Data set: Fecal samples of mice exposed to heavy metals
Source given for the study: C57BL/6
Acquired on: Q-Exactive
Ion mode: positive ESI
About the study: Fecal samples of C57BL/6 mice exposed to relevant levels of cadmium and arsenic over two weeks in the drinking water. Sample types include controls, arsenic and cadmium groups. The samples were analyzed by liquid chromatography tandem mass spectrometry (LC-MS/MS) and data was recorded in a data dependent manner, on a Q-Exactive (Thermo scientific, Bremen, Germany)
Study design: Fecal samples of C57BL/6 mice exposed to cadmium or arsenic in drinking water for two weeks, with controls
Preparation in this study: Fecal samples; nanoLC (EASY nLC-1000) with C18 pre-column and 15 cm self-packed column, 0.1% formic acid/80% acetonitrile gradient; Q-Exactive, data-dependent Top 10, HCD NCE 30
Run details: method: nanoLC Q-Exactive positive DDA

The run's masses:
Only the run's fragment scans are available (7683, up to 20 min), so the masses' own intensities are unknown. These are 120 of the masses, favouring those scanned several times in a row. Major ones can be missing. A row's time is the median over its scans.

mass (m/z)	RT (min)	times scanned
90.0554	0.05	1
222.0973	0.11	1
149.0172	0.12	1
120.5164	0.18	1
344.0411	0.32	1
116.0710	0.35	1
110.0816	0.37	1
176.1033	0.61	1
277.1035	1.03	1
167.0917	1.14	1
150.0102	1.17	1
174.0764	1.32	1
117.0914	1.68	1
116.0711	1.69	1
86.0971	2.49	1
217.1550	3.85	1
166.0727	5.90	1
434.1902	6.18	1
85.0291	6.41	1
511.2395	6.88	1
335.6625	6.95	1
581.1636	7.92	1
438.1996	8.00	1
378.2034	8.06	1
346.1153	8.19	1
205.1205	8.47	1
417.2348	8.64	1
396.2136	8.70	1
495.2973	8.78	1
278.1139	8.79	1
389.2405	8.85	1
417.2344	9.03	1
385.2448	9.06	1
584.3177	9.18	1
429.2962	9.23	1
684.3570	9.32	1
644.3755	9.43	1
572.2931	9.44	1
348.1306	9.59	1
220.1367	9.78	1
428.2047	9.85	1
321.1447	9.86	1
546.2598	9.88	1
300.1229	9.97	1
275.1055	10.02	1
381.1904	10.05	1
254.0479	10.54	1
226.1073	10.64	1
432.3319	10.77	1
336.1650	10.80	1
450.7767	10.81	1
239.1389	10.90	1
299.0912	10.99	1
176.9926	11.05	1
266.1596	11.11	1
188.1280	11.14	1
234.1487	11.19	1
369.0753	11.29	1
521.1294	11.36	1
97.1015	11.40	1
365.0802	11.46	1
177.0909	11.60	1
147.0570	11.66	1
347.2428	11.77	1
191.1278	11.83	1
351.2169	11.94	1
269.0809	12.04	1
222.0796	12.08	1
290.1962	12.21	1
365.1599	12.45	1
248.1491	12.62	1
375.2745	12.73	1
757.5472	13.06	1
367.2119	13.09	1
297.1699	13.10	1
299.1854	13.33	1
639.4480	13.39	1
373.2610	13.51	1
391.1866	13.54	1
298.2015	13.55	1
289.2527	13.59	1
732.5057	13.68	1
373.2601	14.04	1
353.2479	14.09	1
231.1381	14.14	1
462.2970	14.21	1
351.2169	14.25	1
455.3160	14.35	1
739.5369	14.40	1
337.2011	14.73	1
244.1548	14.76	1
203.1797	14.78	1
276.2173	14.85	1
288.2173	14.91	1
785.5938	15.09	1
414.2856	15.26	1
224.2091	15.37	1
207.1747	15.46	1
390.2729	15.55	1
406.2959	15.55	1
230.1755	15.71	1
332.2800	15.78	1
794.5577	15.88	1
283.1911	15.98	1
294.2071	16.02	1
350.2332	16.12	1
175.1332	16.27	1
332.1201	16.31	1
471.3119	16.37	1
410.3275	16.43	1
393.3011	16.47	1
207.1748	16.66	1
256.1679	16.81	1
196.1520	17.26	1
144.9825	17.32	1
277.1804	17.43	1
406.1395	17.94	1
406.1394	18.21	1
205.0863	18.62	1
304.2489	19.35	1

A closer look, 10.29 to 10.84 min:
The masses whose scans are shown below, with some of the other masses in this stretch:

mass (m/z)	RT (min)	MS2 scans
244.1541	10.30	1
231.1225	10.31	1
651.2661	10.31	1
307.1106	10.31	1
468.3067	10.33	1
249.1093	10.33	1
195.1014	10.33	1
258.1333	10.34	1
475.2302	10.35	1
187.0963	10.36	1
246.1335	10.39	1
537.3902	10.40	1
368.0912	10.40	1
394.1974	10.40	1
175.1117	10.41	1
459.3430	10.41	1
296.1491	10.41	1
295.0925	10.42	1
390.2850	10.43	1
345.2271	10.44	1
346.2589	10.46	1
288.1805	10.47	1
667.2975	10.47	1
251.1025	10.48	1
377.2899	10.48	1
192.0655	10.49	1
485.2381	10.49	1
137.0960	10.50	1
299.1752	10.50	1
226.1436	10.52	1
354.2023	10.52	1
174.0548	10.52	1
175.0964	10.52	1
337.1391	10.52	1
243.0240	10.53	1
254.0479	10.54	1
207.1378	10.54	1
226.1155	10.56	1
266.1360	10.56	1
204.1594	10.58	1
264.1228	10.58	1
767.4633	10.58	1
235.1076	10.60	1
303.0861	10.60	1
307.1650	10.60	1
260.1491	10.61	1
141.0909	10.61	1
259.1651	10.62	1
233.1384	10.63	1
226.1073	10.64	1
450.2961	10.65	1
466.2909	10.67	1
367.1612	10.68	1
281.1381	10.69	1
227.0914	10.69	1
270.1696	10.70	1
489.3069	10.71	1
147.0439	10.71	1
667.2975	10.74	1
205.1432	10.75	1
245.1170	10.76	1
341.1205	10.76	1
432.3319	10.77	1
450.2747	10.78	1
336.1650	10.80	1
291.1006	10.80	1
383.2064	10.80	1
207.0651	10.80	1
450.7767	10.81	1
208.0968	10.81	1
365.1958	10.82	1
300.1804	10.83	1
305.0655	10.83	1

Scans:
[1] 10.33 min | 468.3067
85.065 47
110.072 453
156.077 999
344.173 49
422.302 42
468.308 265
Ion C24H42N3O6+, likely [M+H]+ of C24H41N3O6; structure open. Estimated probability 0.95. Likely class: Carboxylic acids and derivatives.
Assigned peaks: 468.308 C24H42N3O6+ (precursor) | 422.302 C23H40N3O4+ loss of CH2O2 | 156.077 C6H10N3O2+ | 110.072 C5H8N3+ | 85.065 C5H9O+

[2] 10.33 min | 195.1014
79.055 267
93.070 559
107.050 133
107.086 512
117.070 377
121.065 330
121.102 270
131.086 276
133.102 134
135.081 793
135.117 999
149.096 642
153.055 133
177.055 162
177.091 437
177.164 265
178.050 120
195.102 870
Composition C11H15O3+; not identified further. Estimated probability 0.99.
Assigned peaks: 195.102 C11H15O3+ (precursor) | 177.091 C11H13O2+ loss of H2O | 153.055 C8H9O3+ loss of C3H6 | 149.096 C10H13O+ loss of CH2O2 | 135.081 C9H11O+ loss of C2H4O2 | 133.102 C10H13+ loss of CH2O3 | 131.086 C10H11+ loss of CH2O2 + H2O | 121.102 C9H13+ loss of C2H2O3 | 121.065 C8H9O+ loss of C3H6O2 | 117.070 C9H9+ loss of C2H6O3 | 107.086 C8H11+ loss of C3H4O3 | 107.050 C7H7O+ loss of C4H8O2 | 93.070 C7H9+ loss of C4H6O3 | 79.055 C6H7+ loss of C5H8O3

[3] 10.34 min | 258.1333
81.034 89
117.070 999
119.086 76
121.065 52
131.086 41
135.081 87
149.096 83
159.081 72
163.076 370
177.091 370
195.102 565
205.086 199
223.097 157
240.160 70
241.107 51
Composition C12H20NO5+; not identified further. Estimated probability 1.00.
Assigned peaks: 241.107 C12H17O5+ loss of NH3 | 223.097 C12H15O4+ loss of H2O + NH3 | 205.086 C12H13O3+ loss of 2 H2O + NH3 | 195.102 C11H15O3+ loss of CH5NO2 | 177.091 C11H13O2+ | 163.076 C10H11O2+ | 159.081 C11H11O+ | 149.096 C10H13O+ loss of C2H7NO4 | 135.081 C9H11O+ loss of C3H9NO4 | 131.086 C10H11+ | 121.065 C8H9O+ loss of C4H11NO4 | 119.086 C9H11+ loss of C3H9NO5 | 117.070 C9H9+ | 81.034 C5H5O+ loss of C7H15NO4

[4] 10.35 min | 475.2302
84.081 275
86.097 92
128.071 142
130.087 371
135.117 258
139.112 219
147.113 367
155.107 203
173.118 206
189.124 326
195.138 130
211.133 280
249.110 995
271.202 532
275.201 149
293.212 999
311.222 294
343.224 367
Low-mass fragments fit 147.113 C6H15N2O2+, 135.117 C10H15+, 86.097 C5H12N+, 84.081 C5H10N+. Possible markers: 84.081 (lysine or pipecolate immonium). Ranked ion formulas (unconfirmed): C21H35N2O10+, score 0.18; C22H39N2O5S2+, score 0.10. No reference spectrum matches.

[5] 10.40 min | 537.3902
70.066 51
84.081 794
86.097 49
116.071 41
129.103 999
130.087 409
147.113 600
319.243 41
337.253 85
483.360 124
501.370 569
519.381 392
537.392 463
Ion C30H53N2O6+, likely [M+H]+ of C30H52N2O6; structure open. Estimated probability 0.96. Likely class: Steroids and steroid derivatives.
Candidates for C30H52N2O6 [M+H]+, with the chance of each: Lys-bMCA, CC(CCC(=O)NC(CCCCN)C(=O)O)C1CCC2C3C(O)C(O)C4CC(O)CCC4(C)C3CCC12C (in silico) 7% | Lys-CA, CC(CCC(=O)NC(CCCCN)C(=O)O)C1CCC2C3C(O)CC4CC(O)CCC4(C)C3CC(O)C12C 5% | not listed 88%
Assigned peaks: 537.392 C30H53N2O6+ (precursor) | 519.381 C30H51N2O5+ loss of H2O | 501.370 C30H49N2O4+ loss of 2 H2O | 483.360 C30H47N2O3+ loss of 3 H2O | 147.113 C6H15N2O2+ | 130.087 C6H12NO2+ | 129.103 C6H13N2O+ | 116.071 C5H10NO2+ | 86.097 C5H12N+ | 84.081 C5H10N+ | 70.066 C4H8N+

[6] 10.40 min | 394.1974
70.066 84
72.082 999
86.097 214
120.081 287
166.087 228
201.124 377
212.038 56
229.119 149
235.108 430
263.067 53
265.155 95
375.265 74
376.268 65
Ion C19H28N3O6+, likely [M+H]+ of C19H27N3O6; structure open. Estimated probability 0.96.
Candidates for C19H27N3O6 [M+H]+, with the chance of each: Glu-Val-Phe, CC(C)C(NC(=O)C(N)CCC(=O)O)C(=O)NC(Cc1ccccc1)C(=O)O 15% | Val-Glu-Phe, CC(C)C(N)C(=O)NC(CCC(=O)O)C(=O)NC(Cc1ccccc1)C(=O)O 7% | CC(C)C(NC(=O)CCC(N)C(=O)O)C(=O)NC(Cc1ccccc1)C(=O)O (in silico) 7% | not listed 71%
Assigned peaks: 265.155 C14H21N2O3+ loss of C5H7NO3 | 263.067 C12H11N2O5+ loss of C7H17NO | 235.108 C12H15N2O3+ loss of C7H13NO3 | 229.119 C10H17N2O4+ loss of C9H11NO2 | 201.124 C9H17N2O3+ loss of C10H11NO3 | 166.087 C9H12NO2+ | 120.081 C8H10N+ | 86.097 C5H12N+ | 72.082 C4H10N+ | 70.066 C4H8N+

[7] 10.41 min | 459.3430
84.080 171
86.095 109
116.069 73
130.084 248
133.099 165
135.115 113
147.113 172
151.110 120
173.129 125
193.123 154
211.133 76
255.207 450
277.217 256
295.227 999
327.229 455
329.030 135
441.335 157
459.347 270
Ion C24H47N2O6+, likely [M+H]+ of C24H46N2O6; structure open. Estimated probability 0.74.
Assigned peaks: 459.347 C24H47N2O6+ (precursor) | 441.335 C24H45N2O5+ loss of H2O | 327.229 C17H31N2O4+ loss of C7H16O2 | 295.227 C18H31O3+ loss of C6H16N2O3 | 255.207 C14H27N2O2+ | 211.133 C12H19O3+ | 193.123 C12H17O2+ | 173.129 C8H17N2O2+ | 147.113 C6H15N2O2+

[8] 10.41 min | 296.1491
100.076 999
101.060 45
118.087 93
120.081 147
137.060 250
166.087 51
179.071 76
Best ion formula, uncertain: C15H22NO5+. Estimated probability 0.81.
Assigned peaks: 179.071 C10H11O3+ loss of C5H11NO2 | 166.087 C9H12NO2+ loss of C6H10O3 | 137.060 C8H9O2+ loss of C7H13NO3 | 120.081 C8H10N+ loss of C7H12O5 | 118.087 C5H12NO2+ loss of C10H10O3 | 101.060 C5H9O2+ loss of C10H13NO3 | 100.076 C5H10NO+ loss of C10H12O4

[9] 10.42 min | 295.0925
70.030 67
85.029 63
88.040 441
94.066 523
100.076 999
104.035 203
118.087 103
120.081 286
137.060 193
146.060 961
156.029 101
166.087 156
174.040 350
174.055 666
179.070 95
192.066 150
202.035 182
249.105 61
Composition C13H15N2O6+; not identified further. Estimated probability 1.00.
Assigned peaks: 202.035 C7H8NO6+ loss of C6H7N | 192.066 C10H10NO3+ loss of C3H5NO3 | 179.070 C10H11O3+ loss of C3H4N2O3 | 174.055 C10H8NO2+ loss of C3H7NO4 | 174.040 C6H8NO5+ loss of C7H7NO | 166.087 C9H12NO2+ loss of C4H3NO4 | 156.029 C6H6NO4+ loss of C7H9NO2 | 146.060 C9H8NO+ loss of C4H7NO5 | 137.060 C8H9O2+ loss of C5H6N2O4 | 120.081 C8H10N+ loss of C5H5NO6 | 104.035 C3H6NO3+ loss of C10H9NO3 | 100.076 C5H10NO+ loss of C8H5NO5 | 94.066 C6H8N+ | 88.040 C3H6NO2+ | 85.029 C4H5O2+ | 70.030 C3H4NO+

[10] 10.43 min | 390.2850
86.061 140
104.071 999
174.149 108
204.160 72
Formula only (level 4): C20H39NO6, [M+H]+.
Assigned peaks: 204.160 C10H22NO3+ loss of C10H18O3 | 174.149 C9H20NO2+ | 104.071 C4H10NO2+ | 86.061 C4H8NO+

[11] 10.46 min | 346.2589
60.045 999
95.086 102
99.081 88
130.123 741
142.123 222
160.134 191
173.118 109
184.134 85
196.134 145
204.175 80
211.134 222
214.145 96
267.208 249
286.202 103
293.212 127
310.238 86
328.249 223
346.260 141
Best formula C18H35NO5 as [M+H]+; not identified further.
Assigned peaks: 346.260 C18H36NO5+ (precursor) | 328.249 C18H34NO4+ loss of H2O | 310.238 C18H32NO3+ loss of 2 H2O | 293.212 C18H29O3+ loss of 2 H2O + NH3 | 286.202 C15H28NO4+ loss of C3H8O | 214.145 C11H20NO3+ loss of C7H16O2 | 184.134 C10H18NO2+ loss of C8H18O3 | 173.118 C9H17O3+ loss of C9H19NO2 | 160.134 C8H18NO2+ loss of C10H18O3 | 142.123 C8H16NO+ | 130.123 C7H16NO+ | 99.081 C6H11O+ | 95.086 C7H11+ | 60.045 C2H6NO+

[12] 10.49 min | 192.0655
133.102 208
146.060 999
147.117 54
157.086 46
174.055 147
Ion C10H10NO3+, likely [M+H]+ of C10H9NO3; structure open. Estimated probability 0.99.
Candidates for C10H9NO3 [M+H]+, with the chance of each: 5-hydroxyindole-3-acetic acid, O=C(O)Cc1c[nH]c2ccc(O)cc12 43% | (2-oxo-2,3-dihydro-1H-indol-3-yl)acetic acid, O=C(O)CC1C(O)=Nc2ccccc21 12% | not listed 45%
Assigned peaks: 174.055 C10H8NO2+ loss of H2O | 146.060 C9H8NO+ loss of CH2O2

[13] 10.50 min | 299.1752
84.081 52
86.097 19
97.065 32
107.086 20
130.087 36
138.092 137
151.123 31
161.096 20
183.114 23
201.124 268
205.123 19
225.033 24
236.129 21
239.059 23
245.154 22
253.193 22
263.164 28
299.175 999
Low-mass fragments fit 151.123 C9H15N2+, 107.086 C8H11+, 97.065 C6H9O+, 86.097 C5H12N+, 84.081 C5H10N+. Possible markers: 84.081 (lysine or pipecolate immonium). Formula: undetermined. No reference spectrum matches.

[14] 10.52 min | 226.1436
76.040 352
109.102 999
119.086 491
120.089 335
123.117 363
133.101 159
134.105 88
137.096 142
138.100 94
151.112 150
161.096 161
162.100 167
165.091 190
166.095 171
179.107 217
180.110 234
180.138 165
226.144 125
Ion C12H20NO3+, likely [M+H]+ of C12H19NO3; structure open. This scan alone may not settle the call. Estimated probability 0.74.
Assigned peaks: 226.144 C12H20NO3+ (precursor) | 179.107 C11H15O2+ loss of CH5NO | 165.091 C10H13O2+ loss of C2H7NO | 161.096 C11H13O+ | 151.112 C10H15O+ loss of C2H5NO2 | 137.096 C9H13O+ loss of C3H7NO2 | 133.101 C10H13+ loss of C2H7NO3 | 123.117 C9H15+ loss of C3H5NO3 | 119.086 C9H11+ loss of C3H9NO3 | 109.102 C8H13+ loss of C4H7NO3 | 76.040 C2H6NO2+ loss of C10H14O

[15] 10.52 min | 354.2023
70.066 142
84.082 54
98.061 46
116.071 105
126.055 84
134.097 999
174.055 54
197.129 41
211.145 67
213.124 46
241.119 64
Formula C17H27N3O5 ([M+H]+), rings plus double bonds: 6. No structure assigned.
Assigned peaks: 241.119 C11H17N2O4+ loss of C6H11NO | 213.124 C10H17N2O3+ loss of C7H11NO2 | 211.145 C11H19N2O2+ loss of C6H9NO3 | 197.129 C10H17N2O2+ loss of C7H11NO3 | 174.055 C10H8NO2+ | 134.097 C9H12N+ | 126.055 C6H8NO2+ | 116.071 C5H10NO2+ | 98.061 C5H8NO+ | 84.082 C5H10N+ | 70.066 C4H8N+

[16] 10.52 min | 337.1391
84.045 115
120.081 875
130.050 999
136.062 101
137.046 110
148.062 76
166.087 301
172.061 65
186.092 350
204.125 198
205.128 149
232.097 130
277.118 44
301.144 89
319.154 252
Ion C16H21N2O6+, likely [M+H]+ of C16H20N2O6; structure open. Estimated probability 0.99. Likely class: Carboxylic acids and derivatives.
Candidates for C16H20N2O6 [M+H]+, with the chance of each: CC(=O)NC(CCC(=O)NC(Cc1ccccc1)C(=O)O)C(=O)O (in silico) 18% | not listed 82%
Assigned peaks: 277.118 C14H17N2O4+ loss of C2H4O2 | 232.097 C13H14NO3+ loss of C3H7NO3 | 186.092 C12H12NO+ loss of C4H9NO5 | 172.061 C7H10NO4+ loss of C9H11NO2 | 166.087 C9H12NO2+ loss of C7H9NO4 | 148.062 C5H10NO4+ loss of C11H11NO2 | 130.050 C5H8NO3+ | 120.081 C8H10N+ | 84.045 C4H6NO+

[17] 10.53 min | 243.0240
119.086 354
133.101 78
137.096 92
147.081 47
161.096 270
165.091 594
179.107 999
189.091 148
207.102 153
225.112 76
Formula: undetermined. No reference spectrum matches.

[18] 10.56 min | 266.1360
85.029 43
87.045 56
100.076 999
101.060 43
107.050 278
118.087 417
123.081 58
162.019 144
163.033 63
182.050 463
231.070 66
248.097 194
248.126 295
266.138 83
Composition C12H21NNaO4+; not identified further. Another ion of the same compound would help confirm this. Estimated probability 0.94.
Assigned peaks: 266.138 C12H21NNaO4+ (precursor) | 248.126 C12H19NNaO3+ loss of H2O | 123.081 C8H11O+ loss of C4H10NNaO3 | 118.087 C5H12NO2+ loss of C7H9NaO2 | 107.050 C7H7O+ | 101.060 C5H9O2+ loss of C7H12NNaO2 | 100.076 C5H10NO+ loss of C7H11NaO3 | 87.045 C4H7O2+ loss of C8H14NNaO2 | 85.029 C4H5O2+ loss of C8H16NNaO2

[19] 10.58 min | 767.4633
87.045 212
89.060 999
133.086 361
Likely HO-PEG17-OH, OCCOCCOCCOCCOCCOCCOCCOCCOCCOCCOCCOCCOCCOCCOCCOCCOCCO (C34H70O18, [M+H]+). Estimated probability 0.80. Likely class: Organooxygen compounds.
Candidates for C34H70O18 [M+H]+, with the chance of each: HO-PEG17-OH, OCCOCCOCCOCCOCCOCCOCCOCCOCCOCCOCCOCCOCCOCCOCCOCCOCCO 80% | not listed 20%
Assigned peaks: 133.086 C6H13O3+ (piece *CCOCCOCCO) | 89.060 C4H9O2+ (piece *CCOCCO) | 87.045 C4H7O2+

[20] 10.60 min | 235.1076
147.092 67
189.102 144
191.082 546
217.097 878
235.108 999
[M+H]+ of C12H14N2O3; best candidate, uncertain: 4-(2-hydroxyethyl)-6,7-dimethyl-1H-quinoxaline-2,3-dione, Cc1cc2[nH]c(=O)c(=O)n(CCO)c2cc1C. Estimated probability 0.56.
Candidates for C12H14N2O3 [M+H]+, with the chance of each: 4-(2-hydroxyethyl)-6,7-dimethyl-1H-quinoxaline-2,3-dione, Cc1cc2[nH]c(=O)c(=O)n(CCO)c2cc1C 56% | not listed 44%
Assigned peaks: 235.108 C12H15N2O3+ (precursor) | 217.097 C12H13N2O2+ loss of H2O | 191.082 C10H11N2O2+ loss of C2H4O | 189.102 C11H13N2O+ loss of CH2O2 | 147.092 C9H11N2+ loss of C3H4O3

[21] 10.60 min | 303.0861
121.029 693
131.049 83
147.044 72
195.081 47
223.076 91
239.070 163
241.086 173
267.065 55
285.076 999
Ion C16H15O6+, likely [M+H]+ of C16H14O6; structure open. Estimated probability 0.86.
Assigned peaks: 285.076 C16H13O5+ loss of H2O | 267.065 C16H11O4+ loss of 2 H2O | 241.086 C15H13O3+ loss of CH2O3 | 239.070 C15H11O3+ loss of CH2O2 + H2O | 223.076 C15H11O2+ loss of CH4O4 | 195.081 C14H11O+ loss of C2H4O5 | 147.044 C9H7O2+ loss of C7H8O4 | 131.049 C9H7O+ loss of C7H8O5 | 121.029 C7H5O2+ loss of C9H10O4

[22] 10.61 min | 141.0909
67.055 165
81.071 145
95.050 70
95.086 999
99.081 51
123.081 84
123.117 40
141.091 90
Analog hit: FA 9:2 | [M+H]+ | delta -14.0157 | -CH2. (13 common, 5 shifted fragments) So [M+H]+ of C8H12O2. Suggests one CH2 fewer (demethylated form or lower homolog). The link is tentative.
Assigned peaks: 141.091 C8H13O2+ (precursor) | 123.081 C8H11O+ loss of H2O | 99.081 C6H11O+ loss of C2H2O | 95.086 C7H11+ loss of CH2O2 | 95.050 C6H7O+ loss of C2H6O | 81.071 C6H9+ loss of C2H4O2 | 67.055 C5H7+ loss of C3H6O2

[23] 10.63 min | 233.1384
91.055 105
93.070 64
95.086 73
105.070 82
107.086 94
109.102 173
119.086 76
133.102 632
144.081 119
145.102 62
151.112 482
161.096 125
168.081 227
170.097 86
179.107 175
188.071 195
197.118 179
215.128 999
Ion C11H21O5+, likely [M+H]+ of C11H20O5; structure open. Estimated probability 0.95.
Candidates for C11H20O5 [M+H]+, with the chance of each: 3-hydroxyundecanedioic acid, O=C(O)CCCCCCCC(O)CC(=O)O 45% | not listed 55%
Assigned peaks: 215.128 C11H19O4+ loss of H2O | 197.118 C11H17O3+ loss of 2 H2O | 179.107 C11H15O2+ loss of 3 H2O | 161.096 C11H13O+ | 151.112 C10H15O+ | 133.102 C10H13+ | 119.086 C9H11+ | 109.102 C8H13+ loss of C3H8O5 | 107.086 C8H11+ | 105.070 C8H9+ | 95.086 C7H11+ loss of C4H10O5 | 93.070 C7H9+ | 91.055 C7H7+

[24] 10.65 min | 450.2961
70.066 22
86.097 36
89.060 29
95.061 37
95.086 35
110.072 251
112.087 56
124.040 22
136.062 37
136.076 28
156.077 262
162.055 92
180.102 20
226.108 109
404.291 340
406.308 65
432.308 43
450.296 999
Composition C24H40N3O5+; not identified further. Another ion of the same compound would help confirm this. Estimated probability 0.93.
Assigned peaks: 450.296 C24H40N3O5+ (precursor) | 406.308 C23H40N3O3+ loss of CO2 | 404.291 C23H38N3O3+ loss of CH2O2 | 226.108 C11H16NO4+ | 180.102 C10H14NO2+ | 162.055 C9H8NO2+ | 156.077 C6H10N3O2+ | 136.076 C8H10NO+ | 136.062 C4H10NO4+ | 124.040 C6H6NO2+ | 112.087 C5H10N3+ | 110.072 C5H8N3+ | 95.086 C7H11+ | 95.061 C5H7N2+ | 86.097 C5H12N+ | 70.066 C4H8N+

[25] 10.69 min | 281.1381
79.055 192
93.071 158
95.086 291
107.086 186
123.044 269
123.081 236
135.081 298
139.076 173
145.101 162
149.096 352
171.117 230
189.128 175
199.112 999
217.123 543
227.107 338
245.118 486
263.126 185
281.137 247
Ion C15H21O5+, likely [M+H]+ of C15H20O5; structure open. Estimated probability 0.95.
Assigned peaks: 281.137 C15H21O5+ (precursor) | 245.118 C15H17O3+ loss of 2 H2O | 227.107 C15H15O2+ loss of 3 H2O | 217.123 C14H17O2+ loss of CH2O2 + H2O | 199.112 C14H15O+ | 189.128 C13H17O+ loss of C2H4O4 | 171.117 C13H15+ loss of C2H6O5 | 149.096 C10H13O+ loss of C5H8O4 | 145.101 C11H13+ loss of C4H8O5 | 139.076 C8H11O2+ loss of C7H10O3 | 135.081 C9H11O+ loss of C6H10O4 | 123.081 C8H11O+ loss of C7H10O4 | 123.044 C7H7O2+ loss of C8H14O3 | 107.086 C8H11+ loss of C7H10O5 | 95.086 C7H11+ loss of C8H10O5 | 93.071 C7H9+ loss of C8H12O5 | 79.055 C6H7+

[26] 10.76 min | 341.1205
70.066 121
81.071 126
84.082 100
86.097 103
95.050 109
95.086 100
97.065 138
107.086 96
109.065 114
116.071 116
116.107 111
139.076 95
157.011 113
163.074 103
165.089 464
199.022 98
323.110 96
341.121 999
Losses from the precursor: H2O to 323.110, C6H8O6 to 165.089. Low-mass fragments fit 116.071 C5H10NO2+, 109.065 C7H9O+, 107.086 C8H11+, 97.065 C6H9O+, 95.086 C7H11+, 95.050 C6H7O+, 86.097 C5H12N+, 84.082 C5H10N+, 81.071 C6H9+, 70.066 C4H8N+. Possible markers: 86.097 (leucine or isoleucine immonium), 84.082 (lysine or pipecolate immonium), 70.066 (proline immonium). Formula: undetermined. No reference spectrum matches.

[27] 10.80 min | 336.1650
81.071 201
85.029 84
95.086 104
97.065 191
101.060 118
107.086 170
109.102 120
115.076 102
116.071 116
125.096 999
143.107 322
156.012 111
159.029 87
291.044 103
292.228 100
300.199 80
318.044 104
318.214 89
Ion C14H26NO8+, likely [M+NH4]+ of C14H22O8; structure open. Estimated probability 0.85.
Assigned peaks: 159.029 C6H7O5+ loss of C8H19NO3 | 143.107 C8H15O2+ loss of C6H11NO6 | 125.096 C8H13O+ | 115.076 C6H11O2+ | 109.102 C8H13+ | 107.086 C8H11+ | 101.060 C5H9O2+ | 97.065 C6H9O+ | 95.086 C7H11+ | 85.029 C4H5O2+ | 81.071 C6H9+

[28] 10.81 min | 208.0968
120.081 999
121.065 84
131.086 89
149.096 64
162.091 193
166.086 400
Likely N-acetylphenylalanine, CC(=O)NC(Cc1ccccc1)C(=O)O (C11H13NO3, [M+H]+). Estimated probability 0.80. Likely class: Carboxylic acids and derivatives.
Candidates for C11H13NO3 [M+H]+, with the chance of each: N-acetylphenylalanine, CC(=O)NC(Cc1ccccc1)C(=O)O 80% | not listed 20%
Assigned peaks: 166.086 C9H12NO2+ loss of C2H2O | 162.091 C10H12NO+ loss of CH2O2 | 149.096 C10H13O+ loss of CHNO2 | 131.086 C10H11+ loss of CH3NO3 | 121.065 C8H9O+ loss of C3H5NO2 | 120.081 C8H10N+ phenylalanine immonium

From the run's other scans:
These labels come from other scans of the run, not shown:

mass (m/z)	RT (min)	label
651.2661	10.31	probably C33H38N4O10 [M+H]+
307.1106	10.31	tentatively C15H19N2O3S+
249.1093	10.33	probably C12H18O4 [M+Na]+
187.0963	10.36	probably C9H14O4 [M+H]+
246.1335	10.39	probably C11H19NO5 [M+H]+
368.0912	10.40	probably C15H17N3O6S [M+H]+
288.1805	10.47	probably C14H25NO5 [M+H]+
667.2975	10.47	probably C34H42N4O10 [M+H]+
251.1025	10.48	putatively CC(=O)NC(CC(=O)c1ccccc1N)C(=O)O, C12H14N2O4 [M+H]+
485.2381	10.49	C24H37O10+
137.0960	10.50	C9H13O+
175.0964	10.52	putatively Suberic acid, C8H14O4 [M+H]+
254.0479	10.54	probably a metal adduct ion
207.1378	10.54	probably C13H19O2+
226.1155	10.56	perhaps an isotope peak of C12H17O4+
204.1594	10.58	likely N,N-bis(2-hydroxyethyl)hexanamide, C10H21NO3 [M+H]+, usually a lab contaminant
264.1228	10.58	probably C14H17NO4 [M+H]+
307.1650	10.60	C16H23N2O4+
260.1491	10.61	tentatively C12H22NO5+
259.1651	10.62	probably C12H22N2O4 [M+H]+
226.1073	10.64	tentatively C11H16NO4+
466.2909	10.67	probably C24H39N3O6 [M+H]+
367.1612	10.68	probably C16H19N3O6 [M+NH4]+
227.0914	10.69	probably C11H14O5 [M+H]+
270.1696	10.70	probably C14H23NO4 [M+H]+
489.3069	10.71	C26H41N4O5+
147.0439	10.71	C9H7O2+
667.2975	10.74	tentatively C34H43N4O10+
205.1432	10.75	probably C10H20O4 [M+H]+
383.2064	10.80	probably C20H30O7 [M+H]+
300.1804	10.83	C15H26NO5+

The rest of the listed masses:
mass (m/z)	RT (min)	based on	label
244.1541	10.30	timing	probably [M+NH4]+ of the molecule that gives 249.1093 (C12H18O4)
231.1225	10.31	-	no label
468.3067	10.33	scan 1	probably C24H41N3O6 [M+H]+
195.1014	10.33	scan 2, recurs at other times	C11H15O3+ (perhaps background, or a peak's tail)
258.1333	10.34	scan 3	C12H20NO5+
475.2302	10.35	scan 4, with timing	probably [2M+Na]+ of the molecule that gives 249.1093 (C12H18O4)
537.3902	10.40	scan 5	probably C30H52N2O6 [M+H]+
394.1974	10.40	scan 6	probably C19H27N3O6 [M+H]+
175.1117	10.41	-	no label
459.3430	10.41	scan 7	probably C24H46N2O6 [M+H]+
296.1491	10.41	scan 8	tentatively C15H22NO5+
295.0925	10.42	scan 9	C13H15N2O6+
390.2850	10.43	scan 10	probably C20H39NO6 [M+H]+
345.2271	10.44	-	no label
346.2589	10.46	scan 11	probably C18H35NO5 [M+H]+
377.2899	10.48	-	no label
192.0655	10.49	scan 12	probably C10H9NO3 [M+H]+
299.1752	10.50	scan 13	no label
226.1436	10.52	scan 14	probably C12H19NO3 [M+H]+
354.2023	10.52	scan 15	probably C17H27N3O5 [M+H]+
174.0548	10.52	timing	probably [M+H-H2O]+ of the molecule that gives 192.0655 (C10H9NO3)
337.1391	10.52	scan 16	probably C16H20N2O6 [M+H]+
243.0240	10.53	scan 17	no label
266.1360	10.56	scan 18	probably C12H21NNaO4+
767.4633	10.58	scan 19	likely HO-PEG17-OH, C34H70O18 [M+H]+, usually a lab contaminant
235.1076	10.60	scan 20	tentatively 4-(2-hydroxyethyl)-6,7-dimethyl-1H-quinoxaline-2,3-dione, C12H14N2O3 [M+H]+
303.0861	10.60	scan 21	probably C16H14O6 [M+H]+
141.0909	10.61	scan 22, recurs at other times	probably C8H12O2 [M+H]+ (perhaps background, or a peak's tail)
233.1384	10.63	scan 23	probably C11H20O5 [M+H]+
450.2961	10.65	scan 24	probably C24H40N3O5+
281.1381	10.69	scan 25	probably C15H20O5 [M+H]+
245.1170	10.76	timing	probably [M+H-2H2O]+ of the molecule that gives 281.1381 (C15H20O5)
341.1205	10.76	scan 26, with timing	probably [M+Na]+ of the molecule that gives 336.1650 (C14H22O8)
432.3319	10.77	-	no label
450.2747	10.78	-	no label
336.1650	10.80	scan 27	probably C14H22O8 [M+NH4]+
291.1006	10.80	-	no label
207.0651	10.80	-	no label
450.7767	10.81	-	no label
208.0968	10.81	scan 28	likely N-acetylphenylalanine, C11H13NO3 [M+H]+
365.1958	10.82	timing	probably [M+H-H2O]+ of the molecule that gives 383.2064 (C20H30O7)
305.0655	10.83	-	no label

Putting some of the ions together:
- At 10.33 min, 3 masses probably come from one molecule, C12H18O4: 249.1093 [M+Na]+, 244.1541 [M+NH4]+ and 475.2302 [2M+Na]+.
- At 10.49 min, 2 masses probably come from one molecule, C10H9NO3: 192.0655 [M+H]+ and 174.0548 [M+H-H2O]+.
- At 10.69 min, 2 masses probably come from one molecule, C15H20O5: 281.1381 [M+H]+ and 245.1170 [M+H-2H2O]+.
- At 10.80 min, 2 masses probably come from one molecule, C14H22O8: 336.1650 [M+NH4]+ and 341.1205 [M+Na]+.
- At 10.80 min, 2 masses probably come from one molecule, C20H30O7: 383.2064 [M+H]+ and 365.1958 [M+H-H2O]+.